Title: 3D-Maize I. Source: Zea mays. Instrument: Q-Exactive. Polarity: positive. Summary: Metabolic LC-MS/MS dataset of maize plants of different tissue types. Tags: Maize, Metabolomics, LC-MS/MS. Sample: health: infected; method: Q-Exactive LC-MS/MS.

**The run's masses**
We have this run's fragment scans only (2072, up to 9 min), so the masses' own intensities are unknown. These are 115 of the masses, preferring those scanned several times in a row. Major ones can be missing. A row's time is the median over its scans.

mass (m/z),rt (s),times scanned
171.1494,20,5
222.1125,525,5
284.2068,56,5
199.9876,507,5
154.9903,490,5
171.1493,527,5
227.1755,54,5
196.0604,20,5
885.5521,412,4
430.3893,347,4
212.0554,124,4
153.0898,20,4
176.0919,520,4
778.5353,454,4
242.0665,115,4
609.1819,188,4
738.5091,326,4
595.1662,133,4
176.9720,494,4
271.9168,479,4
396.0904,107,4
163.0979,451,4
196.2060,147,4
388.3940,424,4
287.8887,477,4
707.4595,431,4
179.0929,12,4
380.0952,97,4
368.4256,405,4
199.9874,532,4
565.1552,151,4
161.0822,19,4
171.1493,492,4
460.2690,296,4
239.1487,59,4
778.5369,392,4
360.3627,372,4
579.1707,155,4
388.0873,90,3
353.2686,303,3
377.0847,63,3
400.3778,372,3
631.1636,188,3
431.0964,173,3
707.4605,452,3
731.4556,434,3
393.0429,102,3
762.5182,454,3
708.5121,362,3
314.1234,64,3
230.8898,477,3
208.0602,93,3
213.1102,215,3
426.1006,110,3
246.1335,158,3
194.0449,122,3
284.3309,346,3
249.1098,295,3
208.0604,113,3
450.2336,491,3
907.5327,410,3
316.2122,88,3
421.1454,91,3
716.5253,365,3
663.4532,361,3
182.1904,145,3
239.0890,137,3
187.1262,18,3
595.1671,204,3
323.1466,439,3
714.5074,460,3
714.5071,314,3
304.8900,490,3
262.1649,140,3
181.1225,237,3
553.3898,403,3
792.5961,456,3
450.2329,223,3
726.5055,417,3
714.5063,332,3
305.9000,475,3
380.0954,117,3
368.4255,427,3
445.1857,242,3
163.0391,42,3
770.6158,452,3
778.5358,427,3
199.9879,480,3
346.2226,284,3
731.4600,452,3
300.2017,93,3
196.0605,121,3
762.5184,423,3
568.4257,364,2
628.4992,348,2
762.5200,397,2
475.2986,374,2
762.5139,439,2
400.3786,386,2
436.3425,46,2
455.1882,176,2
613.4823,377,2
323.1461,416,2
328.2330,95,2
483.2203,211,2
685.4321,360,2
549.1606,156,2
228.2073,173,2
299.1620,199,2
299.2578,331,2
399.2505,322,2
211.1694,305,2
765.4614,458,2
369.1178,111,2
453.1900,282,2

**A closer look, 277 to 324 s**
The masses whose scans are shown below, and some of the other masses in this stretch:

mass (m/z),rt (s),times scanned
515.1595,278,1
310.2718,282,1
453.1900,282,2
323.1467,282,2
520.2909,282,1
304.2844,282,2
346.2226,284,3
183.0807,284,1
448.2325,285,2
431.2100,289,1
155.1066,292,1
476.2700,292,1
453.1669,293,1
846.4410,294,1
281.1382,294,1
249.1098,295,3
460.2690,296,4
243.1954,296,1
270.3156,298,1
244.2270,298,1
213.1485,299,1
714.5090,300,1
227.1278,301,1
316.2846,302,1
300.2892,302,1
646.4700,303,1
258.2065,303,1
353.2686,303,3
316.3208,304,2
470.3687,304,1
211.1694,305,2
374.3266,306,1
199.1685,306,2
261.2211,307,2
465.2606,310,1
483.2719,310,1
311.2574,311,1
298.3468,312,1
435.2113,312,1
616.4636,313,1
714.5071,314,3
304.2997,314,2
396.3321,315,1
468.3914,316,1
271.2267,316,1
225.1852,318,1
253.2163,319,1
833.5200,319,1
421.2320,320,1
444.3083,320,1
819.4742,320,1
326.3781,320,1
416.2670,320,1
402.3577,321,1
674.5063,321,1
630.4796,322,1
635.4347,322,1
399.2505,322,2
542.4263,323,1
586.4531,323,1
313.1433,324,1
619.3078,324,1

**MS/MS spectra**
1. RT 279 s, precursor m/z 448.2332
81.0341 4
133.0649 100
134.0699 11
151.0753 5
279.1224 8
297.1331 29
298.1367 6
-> Likely formula C24H30O7 ([M+NH4]+, ion C24H34NO7+). Confidence 0.91.
Annotated peaks:
  m/z 81.0341 C5H5O+
  m/z 133.0649 C9H9O+
  m/z 151.0753 C9H11O2+
  m/z 279.1224 C15H19O5+
  m/z 297.1331 C15H21O6+

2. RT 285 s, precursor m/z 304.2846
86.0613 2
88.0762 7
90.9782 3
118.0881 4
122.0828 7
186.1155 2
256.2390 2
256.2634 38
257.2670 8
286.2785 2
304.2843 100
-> The ion is C17H38NO3+. Confidence 0.91.
Annotated peaks:
  m/z 88.0762 C4H10NO+
  m/z 256.2634 C16H34NO+ (loss of CH4O2)
  m/z 304.2843 C17H38NO3+ (precursor)

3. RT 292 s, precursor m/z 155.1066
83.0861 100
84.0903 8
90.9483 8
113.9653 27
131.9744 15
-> The ion is C9H15O2+. Confidence 0.97.
Candidates for C9H14O2 [M+H]+, with the chance of each:
  [(E)-hex-3-enyl] prop-2-enoate, C=CC(=O)OCCC=CCC: 21%
  other: 79%
Annotated peaks:
  m/z 83.0861 C6H11+ (loss of C3H4O2)

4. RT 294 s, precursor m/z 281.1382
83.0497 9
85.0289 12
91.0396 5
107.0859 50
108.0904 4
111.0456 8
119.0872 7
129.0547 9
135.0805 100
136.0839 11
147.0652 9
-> The ion is C15H21O5+. Confidence 0.99.
Candidates for C15H22O6 [M+H-H2O]+, with the chance of each:
  Cc1ccc(C2OC(CO)C(O)C(C(O)CO)O2)cc1C: 9%
  Cc1ccc(C2OCC(O)C(C(O)C(O)CO)O2)c(C)c1: 5%
  other: 86%
Annotated peaks:
  m/z 83.0497 C5H7O+
  m/z 85.0289 C4H5O2+
  m/z 91.0396 C3H7O3+
  m/z 107.0859 C8H11+
  m/z 129.0547 C6H9O3+
  m/z 135.0805 C9H11O+
  m/z 147.0652 C6H11O4+

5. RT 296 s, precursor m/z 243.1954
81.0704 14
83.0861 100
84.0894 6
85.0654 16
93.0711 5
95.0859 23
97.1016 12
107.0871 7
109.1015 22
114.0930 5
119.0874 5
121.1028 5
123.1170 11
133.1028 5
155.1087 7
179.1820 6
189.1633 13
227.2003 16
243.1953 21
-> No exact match. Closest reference: Brassylic acid, O=C(O)CCCCCCCCCCCC(=O)O ([M+H-H2O]+ 227.1642), shifted by +16.0313 (+CH4). 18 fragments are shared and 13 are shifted. That gives C14H27O3+. The scaffold is a hypothesis.
Annotated peaks:
  m/z 81.0704 C6H9+
  m/z 83.0861 C6H11+
  m/z 85.0654 C5H9O+
  m/z 95.0859 C7H11+
  m/z 97.1016 C7H13+
  m/z 109.1015 C8H13+
  m/z 123.1170 C9H15+
  m/z 189.1633 C14H21+ (loss of 3 H2O)
  m/z 243.1953 C14H27O3+ (precursor)

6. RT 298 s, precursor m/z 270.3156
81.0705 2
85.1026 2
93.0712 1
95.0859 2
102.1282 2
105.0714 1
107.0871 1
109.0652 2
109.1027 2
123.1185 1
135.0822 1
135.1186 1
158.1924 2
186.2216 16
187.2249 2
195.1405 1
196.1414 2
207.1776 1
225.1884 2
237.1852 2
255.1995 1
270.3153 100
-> The ion is C18H40N+. Confidence 0.99.
Annotated peaks:
  m/z 102.1282 C6H16N+
  m/z 186.2216 C12H28N+ (loss of C6H12)
  m/z 270.3153 C18H40N+ (precursor)

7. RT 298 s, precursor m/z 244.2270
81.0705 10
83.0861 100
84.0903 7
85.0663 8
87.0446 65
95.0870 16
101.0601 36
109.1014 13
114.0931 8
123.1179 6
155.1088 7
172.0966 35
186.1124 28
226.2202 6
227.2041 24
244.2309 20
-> The ion is C14H30NO2+. Confidence 0.99.
Annotated peaks:
  m/z 81.0705 C6H9+
  m/z 83.0861 C6H11+
  m/z 87.0446 C4H7O2+
  m/z 101.0601 C5H9O2+
  m/z 109.1014 C8H13+
  m/z 123.1179 C9H15+

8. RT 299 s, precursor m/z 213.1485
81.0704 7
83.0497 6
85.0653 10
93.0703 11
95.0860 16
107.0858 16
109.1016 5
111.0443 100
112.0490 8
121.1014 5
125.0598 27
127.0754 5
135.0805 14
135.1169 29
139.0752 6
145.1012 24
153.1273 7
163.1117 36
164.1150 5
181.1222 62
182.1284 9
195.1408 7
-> The ion is C12H21O3+. Confidence 1.00.
Annotated peaks:
  m/z 81.0704 C6H9+
  m/z 83.0497 C5H7O+
  m/z 85.0653 C5H9O+
  m/z 93.0703 C7H9+
  m/z 95.0860 C7H11+
  m/z 107.0858 C8H11+
  m/z 109.1016 C8H13+
  m/z 111.0443 C6H7O2+
  m/z 121.1014 C9H13+ (loss of C3H8O3)
  m/z 125.0598 C7H9O2+ (loss of C5H12O)
  m/z 127.0754 C7H11O2+ (loss of C5H10O)
  m/z 135.0805 C9H11O+
  m/z 135.1169 C10H15+ (loss of C2H6O3)
  m/z 139.0752 C8H11O2+ (loss of C4H10O)
  m/z 145.1012 C11H13+
  m/z 153.1273 C10H17O+ (loss of C2H4O2)
  m/z 163.1117 C11H15O+
  m/z 181.1222 C11H17O2+ (loss of CH4O)

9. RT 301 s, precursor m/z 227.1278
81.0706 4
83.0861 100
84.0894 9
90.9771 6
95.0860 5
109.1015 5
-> The ion is C12H19O4+. Possibly formed in the source. Confidence 0.99.
Annotated peaks:
  m/z 81.0706 C6H9+
  m/z 83.0861 C6H11+
  m/z 95.0860 C7H11+
  m/z 109.1015 C8H13+

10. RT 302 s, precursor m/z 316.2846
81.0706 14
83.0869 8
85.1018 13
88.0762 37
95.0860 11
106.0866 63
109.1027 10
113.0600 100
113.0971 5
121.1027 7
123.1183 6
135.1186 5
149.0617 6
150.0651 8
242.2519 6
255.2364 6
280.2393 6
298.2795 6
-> The ion is C18H38NO3+. Confidence 0.98.
Annotated peaks:
  m/z 81.0706 C6H9+
  m/z 85.1018 C6H13+
  m/z 88.0762 C4H10NO+
  m/z 95.0860 C7H11+
  m/z 106.0866 C4H12NO2+
  m/z 113.0600 C6H9O2+
  m/z 113.0971 C7H13O+

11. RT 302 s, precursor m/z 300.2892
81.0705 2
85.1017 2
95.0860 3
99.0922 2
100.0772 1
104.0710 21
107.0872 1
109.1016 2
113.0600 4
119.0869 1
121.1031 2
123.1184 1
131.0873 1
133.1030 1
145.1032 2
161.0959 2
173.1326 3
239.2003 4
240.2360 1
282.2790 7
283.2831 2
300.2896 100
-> The ion is C18H38NO2+. Confidence 1.00.
Annotated peaks:
  m/z 81.0705 C6H9+
  m/z 85.1017 C6H13+
  m/z 95.0860 C7H11+
  m/z 104.0710 C4H10NO2+
  m/z 109.1016 C8H13+
  m/z 113.0600 C6H9O2+
  m/z 282.2790 C18H36NO+ (loss of H2O)
  m/z 300.2896 C18H38NO2+ (precursor)

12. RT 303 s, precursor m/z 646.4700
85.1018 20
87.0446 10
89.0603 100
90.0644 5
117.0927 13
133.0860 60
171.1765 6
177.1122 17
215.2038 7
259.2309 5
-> Likely formula C31H64O12 ([M+NH4]+, ion C31H68NO12+). Confidence 0.96.
Candidates for C31H64O12 [M+NH4]+, with the chance of each:
  CCCCCCCCCOCCOCCOCCOCCOCCOCCOCCOCCOCCOCCOCCO: 45%
  other: 55%
Annotated peaks:
  m/z 85.1018 C6H13+
  m/z 87.0446 C4H7O2+
  m/z 89.0603 C4H9O2+
  m/z 133.0860 C6H13O3+
  m/z 177.1122 C8H17O4+

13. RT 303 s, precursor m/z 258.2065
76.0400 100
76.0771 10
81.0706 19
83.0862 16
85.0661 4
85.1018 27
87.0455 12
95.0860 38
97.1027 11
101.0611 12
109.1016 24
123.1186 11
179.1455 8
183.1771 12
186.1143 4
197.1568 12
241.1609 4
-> N-Lauroylglycine, CCCCCCCCCCCC(=O)NCC(=O)O or a close isomer (C14H27NO3, [M+H]+). Confidence 0.95. Likely class: Carboxylic acids and derivatives.
Candidates for C14H27NO3 [M+H]+, with the chance of each:
  N-Lauroylglycine, CCCCCCCCCCCC(=O)NCC(=O)O: 13%
  other: 87%
Annotated peaks:
  m/z 76.0400 C2H6NO2+
  m/z 81.0706 C6H9+
  m/z 83.0862 C6H11+
  m/z 85.1018 C6H13+
  m/z 95.0860 C7H11+
  m/z 109.1016 C8H13+

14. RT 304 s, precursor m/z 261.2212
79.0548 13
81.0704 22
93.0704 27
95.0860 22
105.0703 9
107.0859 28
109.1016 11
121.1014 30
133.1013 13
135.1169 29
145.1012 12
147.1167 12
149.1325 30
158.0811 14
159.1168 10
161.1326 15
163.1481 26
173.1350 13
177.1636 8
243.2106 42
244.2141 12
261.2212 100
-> The ion is C18H29O+. Confidence 1.00.
Annotated peaks:
  m/z 79.0548 C6H7+
  m/z 81.0704 C6H9+
  m/z 93.0704 C7H9+
  m/z 95.0860 C7H11+
  m/z 105.0703 C8H9+
  m/z 107.0859 C8H11+
  m/z 109.1016 C8H13+
  m/z 121.1014 C9H13+
  m/z 133.1013 C10H13+
  m/z 135.1169 C10H15+
  m/z 145.1012 C11H13+
  m/z 147.1167 C11H15+
  m/z 149.1325 C11H17+
  m/z 159.1168 C12H15+
  m/z 161.1326 C12H17+
  m/z 163.1481 C12H19+ (loss of C6H10O)
  m/z 177.1636 C13H21+ (loss of C5H8O)
  m/z 243.2106 C18H27+ (loss of H2O)
  m/z 261.2212 C18H29O+ (precursor)

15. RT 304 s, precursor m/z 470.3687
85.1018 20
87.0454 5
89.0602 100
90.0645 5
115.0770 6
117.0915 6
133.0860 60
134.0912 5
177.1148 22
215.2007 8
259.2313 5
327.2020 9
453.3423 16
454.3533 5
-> The ion is C23H52NO8+. Confidence 0.99.
Annotated peaks:
  m/z 85.1018 C6H13+
  m/z 89.0602 C4H9O2+
  m/z 117.0915 C6H13O2+
  m/z 133.0860 C6H13O3+
  m/z 177.1148 C11H15NO+•
  m/z 215.2007 C13H27O2+
  m/z 327.2020 C14H31O8+
  m/z 453.3423 C23H49O8+ (loss of NH3)

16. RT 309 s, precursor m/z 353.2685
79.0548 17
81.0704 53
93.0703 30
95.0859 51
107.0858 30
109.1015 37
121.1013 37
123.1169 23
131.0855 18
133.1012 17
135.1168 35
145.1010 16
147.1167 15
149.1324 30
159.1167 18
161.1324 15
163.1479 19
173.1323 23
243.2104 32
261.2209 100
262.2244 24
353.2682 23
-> The ion is C21H37O4+. Confidence 1.00.
Annotated peaks:
  m/z 79.0548 C6H7+
  m/z 81.0704 C6H9+
  m/z 93.0703 C7H9+
  m/z 95.0859 C7H11+
  m/z 107.0858 C8H11+
  m/z 109.1015 C8H13+
  m/z 121.1013 C9H13+
  m/z 123.1169 C9H15+
  m/z 131.0855 C10H11+
  m/z 133.1012 C10H13+
  m/z 135.1168 C10H15+
  m/z 145.1010 C11H13+
  m/z 147.1167 C11H15+
  m/z 149.1324 C11H17+
  m/z 159.1167 C12H15+
  m/z 161.1324 C12H17+
  m/z 163.1479 C12H19+
  m/z 173.1323 C13H17+
  m/z 243.2104 C18H27+
  m/z 261.2209 C18H29O+ (loss of C3H8O3)
  m/z 353.2682 C21H37O4+ (precursor)

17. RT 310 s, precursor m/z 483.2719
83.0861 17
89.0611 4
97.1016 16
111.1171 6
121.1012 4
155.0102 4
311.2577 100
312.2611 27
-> Likely formula C22H43O9P ([M+H]+, ion C22H44O9P+). Confidence 0.96.
Annotated peaks:
  m/z 83.0861 C6H11+
  m/z 97.1016 C7H13+
  m/z 111.1171 C8H15+
  m/z 121.1012 C9H13+
  m/z 155.0102 C3H8O5P+
  m/z 311.2577 C19H35O3+

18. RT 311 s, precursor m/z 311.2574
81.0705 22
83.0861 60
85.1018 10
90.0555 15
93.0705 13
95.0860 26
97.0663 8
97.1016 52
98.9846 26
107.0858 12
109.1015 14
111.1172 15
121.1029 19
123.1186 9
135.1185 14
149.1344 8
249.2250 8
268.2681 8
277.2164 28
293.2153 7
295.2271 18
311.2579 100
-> The ion is C19H35O3+. Possibly formed in the source. Confidence 1.00.
Annotated peaks:
  m/z 81.0705 C6H9+
  m/z 83.0861 C6H11+
  m/z 85.1018 C6H13+
  m/z 93.0705 C7H9+
  m/z 95.0860 C7H11+
  m/z 97.1016 C7H13+
  m/z 107.0858 C8H11+
  m/z 109.1015 C8H13+
  m/z 111.1172 C8H15+
  m/z 277.2164 C18H29O2+
  m/z 295.2271 C18H31O3+ (loss of CH4)
  m/z 311.2579 C19H35O3+ (precursor)

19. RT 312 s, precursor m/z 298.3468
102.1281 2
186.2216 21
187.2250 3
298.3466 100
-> The ion is C20H44N+. Confidence 0.97.
Annotated peaks:
  m/z 102.1281 C6H16N+
  m/z 186.2216 C12H28N+
  m/z 298.3466 C20H44N+ (precursor)

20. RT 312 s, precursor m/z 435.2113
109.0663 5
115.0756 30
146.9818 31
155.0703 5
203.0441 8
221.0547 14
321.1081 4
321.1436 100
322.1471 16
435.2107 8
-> Likely formula C18H37O8P ([M+Na]+, ion C18H37NaO8P+). Confidence 0.96.
Candidates for C18H37O8P [M+Na]+, with the chance of each:
  bis(2-butoxyethyl) 2-(4-oxobutoxy)ethyl phosphate, CCCCOCCOP(=O)(OCCOCCCC)OCCOCCCC=O: 11%
  CCCCOCCOP(=O)(OCCOCCCC)OCCOC(=O)CCC (in silico): 8%
  CCCCOCCOP(=O)(OCCOCCCC)OCCOC(=O)C(C)C (in silico): 3%
  other: 78%
Annotated peaks:
  m/z 115.0756 C6H11O2+
  m/z 146.9818 C2H5NaO4P+
  m/z 155.0703 C8H11O3+
  m/z 203.0441 C6H13NaO4P+
  m/z 221.0547 C6H15NaO5P+
  m/z 321.1081 C11H23NaO7P+
  m/z 321.1436 C12H27NaO6P+
  m/z 435.2107 C18H37NaO8P+ (precursor)

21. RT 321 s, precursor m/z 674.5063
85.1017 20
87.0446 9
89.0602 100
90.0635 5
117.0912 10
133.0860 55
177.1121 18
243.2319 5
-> Tentatively CCCCCCCCCCCOCCOCCOCCOCCOCCOCCOCCOCCOCCOCCOCCO or a related isomer (C33H68O12, [M+NH4]+). Confidence 0.62.
Annotated peaks:
  m/z 85.1017 C6H13+
  m/z 87.0446 C4H7O2+
  m/z 89.0602 C4H9O2+
  m/z 117.0912 C6H13O2+
  m/z 133.0860 C6H13O3+
  m/z 177.1121 C8H17O4+
  m/z 243.2319 C15H31O2+

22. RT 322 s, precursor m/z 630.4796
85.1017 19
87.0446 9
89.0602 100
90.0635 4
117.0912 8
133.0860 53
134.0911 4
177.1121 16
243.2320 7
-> Tentatively CCCCCCCCCCCOCCOCCOCCOCCOCCOCCOCCOCCOCCOCCO or a related isomer (C31H64O11, [M+NH4]+). Confidence 0.58. Likely class: Organooxygen compounds.
Annotated peaks:
  m/z 85.1017 C6H13+
  m/z 87.0446 C4H7O2+
  m/z 89.0602 C4H9O2+
  m/z 117.0912 C6H13O2+
  m/z 133.0860 C6H13O3+
  m/z 177.1121 C8H17O4+
  m/z 243.2320 C15H31O2+

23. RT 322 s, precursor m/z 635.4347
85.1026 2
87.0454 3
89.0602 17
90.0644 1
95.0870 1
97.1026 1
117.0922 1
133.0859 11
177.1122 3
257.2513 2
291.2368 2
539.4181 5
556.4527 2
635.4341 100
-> Appears at about the same time as scan 22, and the two masses fit one molecule, C31H64O11, as [M+NH4]+ there and [M+Na]+ here. Tentatively CCCCCCCCCCCOCCOCCOCCOCCOCCOCCOCCOCCOCCOCCO or a related isomer (C31H64O11, [M+Na]+). This ion alone may not settle the call. Confidence 0.55.
Annotated peaks:
  m/z 89.0602 C4H9O2+
  m/z 133.0859 C6H13O3+
  m/z 177.1122 C8H17O4+
  m/z 539.4181 C28H59O9+ (loss of C3H5NaO2)
  m/z 635.4341 C31H64NaO11+ (precursor)

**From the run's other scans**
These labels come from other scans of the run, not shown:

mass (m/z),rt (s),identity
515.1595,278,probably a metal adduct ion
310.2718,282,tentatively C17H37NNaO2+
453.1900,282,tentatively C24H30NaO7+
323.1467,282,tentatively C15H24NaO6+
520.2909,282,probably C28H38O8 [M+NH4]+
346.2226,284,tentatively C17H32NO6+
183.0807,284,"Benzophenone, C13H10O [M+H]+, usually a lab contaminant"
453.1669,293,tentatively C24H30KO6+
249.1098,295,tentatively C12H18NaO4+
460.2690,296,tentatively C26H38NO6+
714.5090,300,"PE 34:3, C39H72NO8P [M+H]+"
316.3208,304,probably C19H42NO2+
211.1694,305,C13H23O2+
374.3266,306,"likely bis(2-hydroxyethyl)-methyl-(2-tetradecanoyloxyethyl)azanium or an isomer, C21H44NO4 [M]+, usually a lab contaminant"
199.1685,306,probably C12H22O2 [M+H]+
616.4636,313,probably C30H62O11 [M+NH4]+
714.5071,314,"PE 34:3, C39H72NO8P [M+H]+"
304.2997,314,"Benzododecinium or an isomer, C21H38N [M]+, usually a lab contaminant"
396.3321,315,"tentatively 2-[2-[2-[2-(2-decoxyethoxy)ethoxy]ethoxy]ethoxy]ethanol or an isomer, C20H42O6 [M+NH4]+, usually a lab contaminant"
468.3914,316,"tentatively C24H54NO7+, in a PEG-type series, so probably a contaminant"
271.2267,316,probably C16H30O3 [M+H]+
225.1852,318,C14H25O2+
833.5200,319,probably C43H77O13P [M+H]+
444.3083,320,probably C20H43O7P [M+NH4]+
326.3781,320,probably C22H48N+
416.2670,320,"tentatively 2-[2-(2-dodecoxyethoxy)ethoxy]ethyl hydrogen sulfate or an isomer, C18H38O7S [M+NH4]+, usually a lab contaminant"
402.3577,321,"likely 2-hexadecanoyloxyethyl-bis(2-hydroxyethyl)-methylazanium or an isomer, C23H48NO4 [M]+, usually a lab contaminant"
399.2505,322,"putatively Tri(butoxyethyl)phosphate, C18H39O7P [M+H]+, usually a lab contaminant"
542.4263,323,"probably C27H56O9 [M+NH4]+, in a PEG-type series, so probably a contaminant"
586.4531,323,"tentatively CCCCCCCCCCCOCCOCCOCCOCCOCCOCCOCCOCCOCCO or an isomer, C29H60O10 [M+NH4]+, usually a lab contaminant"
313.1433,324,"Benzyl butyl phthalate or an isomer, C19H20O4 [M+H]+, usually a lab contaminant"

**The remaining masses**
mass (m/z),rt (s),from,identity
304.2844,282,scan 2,C17H38NO3+
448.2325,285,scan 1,probably C24H30O7 [M+NH4]+
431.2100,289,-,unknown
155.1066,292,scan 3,C9H15O2+
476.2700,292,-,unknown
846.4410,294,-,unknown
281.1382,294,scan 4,C15H21O5+
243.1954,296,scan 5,C14H27O3+
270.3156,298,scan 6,C18H40N+
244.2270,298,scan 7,C14H30NO2+
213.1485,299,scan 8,C12H21O3+
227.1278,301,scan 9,C12H19O4+
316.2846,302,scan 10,C18H38NO3+
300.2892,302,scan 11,C18H38NO2+
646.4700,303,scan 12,probably C31H64O12 [M+NH4]+
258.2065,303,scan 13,"N-Lauroylglycine or an isomer, C14H27NO3 [M+H]+"
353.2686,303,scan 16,C21H37O4+
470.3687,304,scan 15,C23H52NO8+
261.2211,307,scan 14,C18H29O+
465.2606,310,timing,probably [M+H-H2O]+ of the molecule that gives 483.2719 (C22H43O9P)
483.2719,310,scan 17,probably C22H43O9P [M+H]+
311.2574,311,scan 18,C19H35O3+
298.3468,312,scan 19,C20H44N+
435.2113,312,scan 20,probably C18H37O8P [M+Na]+
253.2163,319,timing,probably [M+H-H2O]+ of the molecule that gives 271.2267 (C16H30O3)
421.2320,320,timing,"probably [M+Na]+ of the molecule that gives 399.2505 (putatively Tri(butoxyethyl)phosphate), usually a lab contaminant"
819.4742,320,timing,"probably [2M+Na]+ of the molecule that gives 399.2505 (putatively Tri(butoxyethyl)phosphate), usually a lab contaminant"
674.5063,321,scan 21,"tentatively CCCCCCCCCCCOCCOCCOCCOCCOCCOCCOCCOCCOCCOCCOCCO or an isomer, C33H68O12 [M+NH4]+, usually a lab contaminant"
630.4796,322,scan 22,"tentatively CCCCCCCCCCCOCCOCCOCCOCCOCCOCCOCCOCCOCCOCCO or an isomer, C31H64O11 [M+NH4]+, usually a lab contaminant"
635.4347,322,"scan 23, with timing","probably [M+Na]+ of the molecule that gives 630.4796 (tentatively CCCCCCCCCCCOCCOCCOCCOCCOCCOCCOCCOCCOCCOCCO or an isomer), usually a lab contaminant"
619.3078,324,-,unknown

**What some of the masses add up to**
- At 310 s, 2 masses probably come from one molecule, C22H43O9P: 483.2719 [M+H]+ and 465.2606 [M+H-H2O]+.
- At 316 s, 2 masses probably come from one molecule, C16H30O3: 271.2267 [M+H]+ and 253.2163 [M+H-H2O]+.
- At 322 s, 2 masses probably come from one molecule, tentatively CCCCCCCCCCCOCCOCCOCCOCCOCCOCCOCCOCCOCCOCCO or an isomer (C31H64O11), usually a lab contaminant: 630.4796 [M+NH4]+ and 635.4347 [M+Na]+.
- At 322 s, 3 masses probably come from one molecule, putatively Tri(butoxyethyl)phosphate (C18H39O7P), usually a lab contaminant: 399.2505 [M+H]+, 421.2320 [M+Na]+ and 819.4742 [2M+Na]+.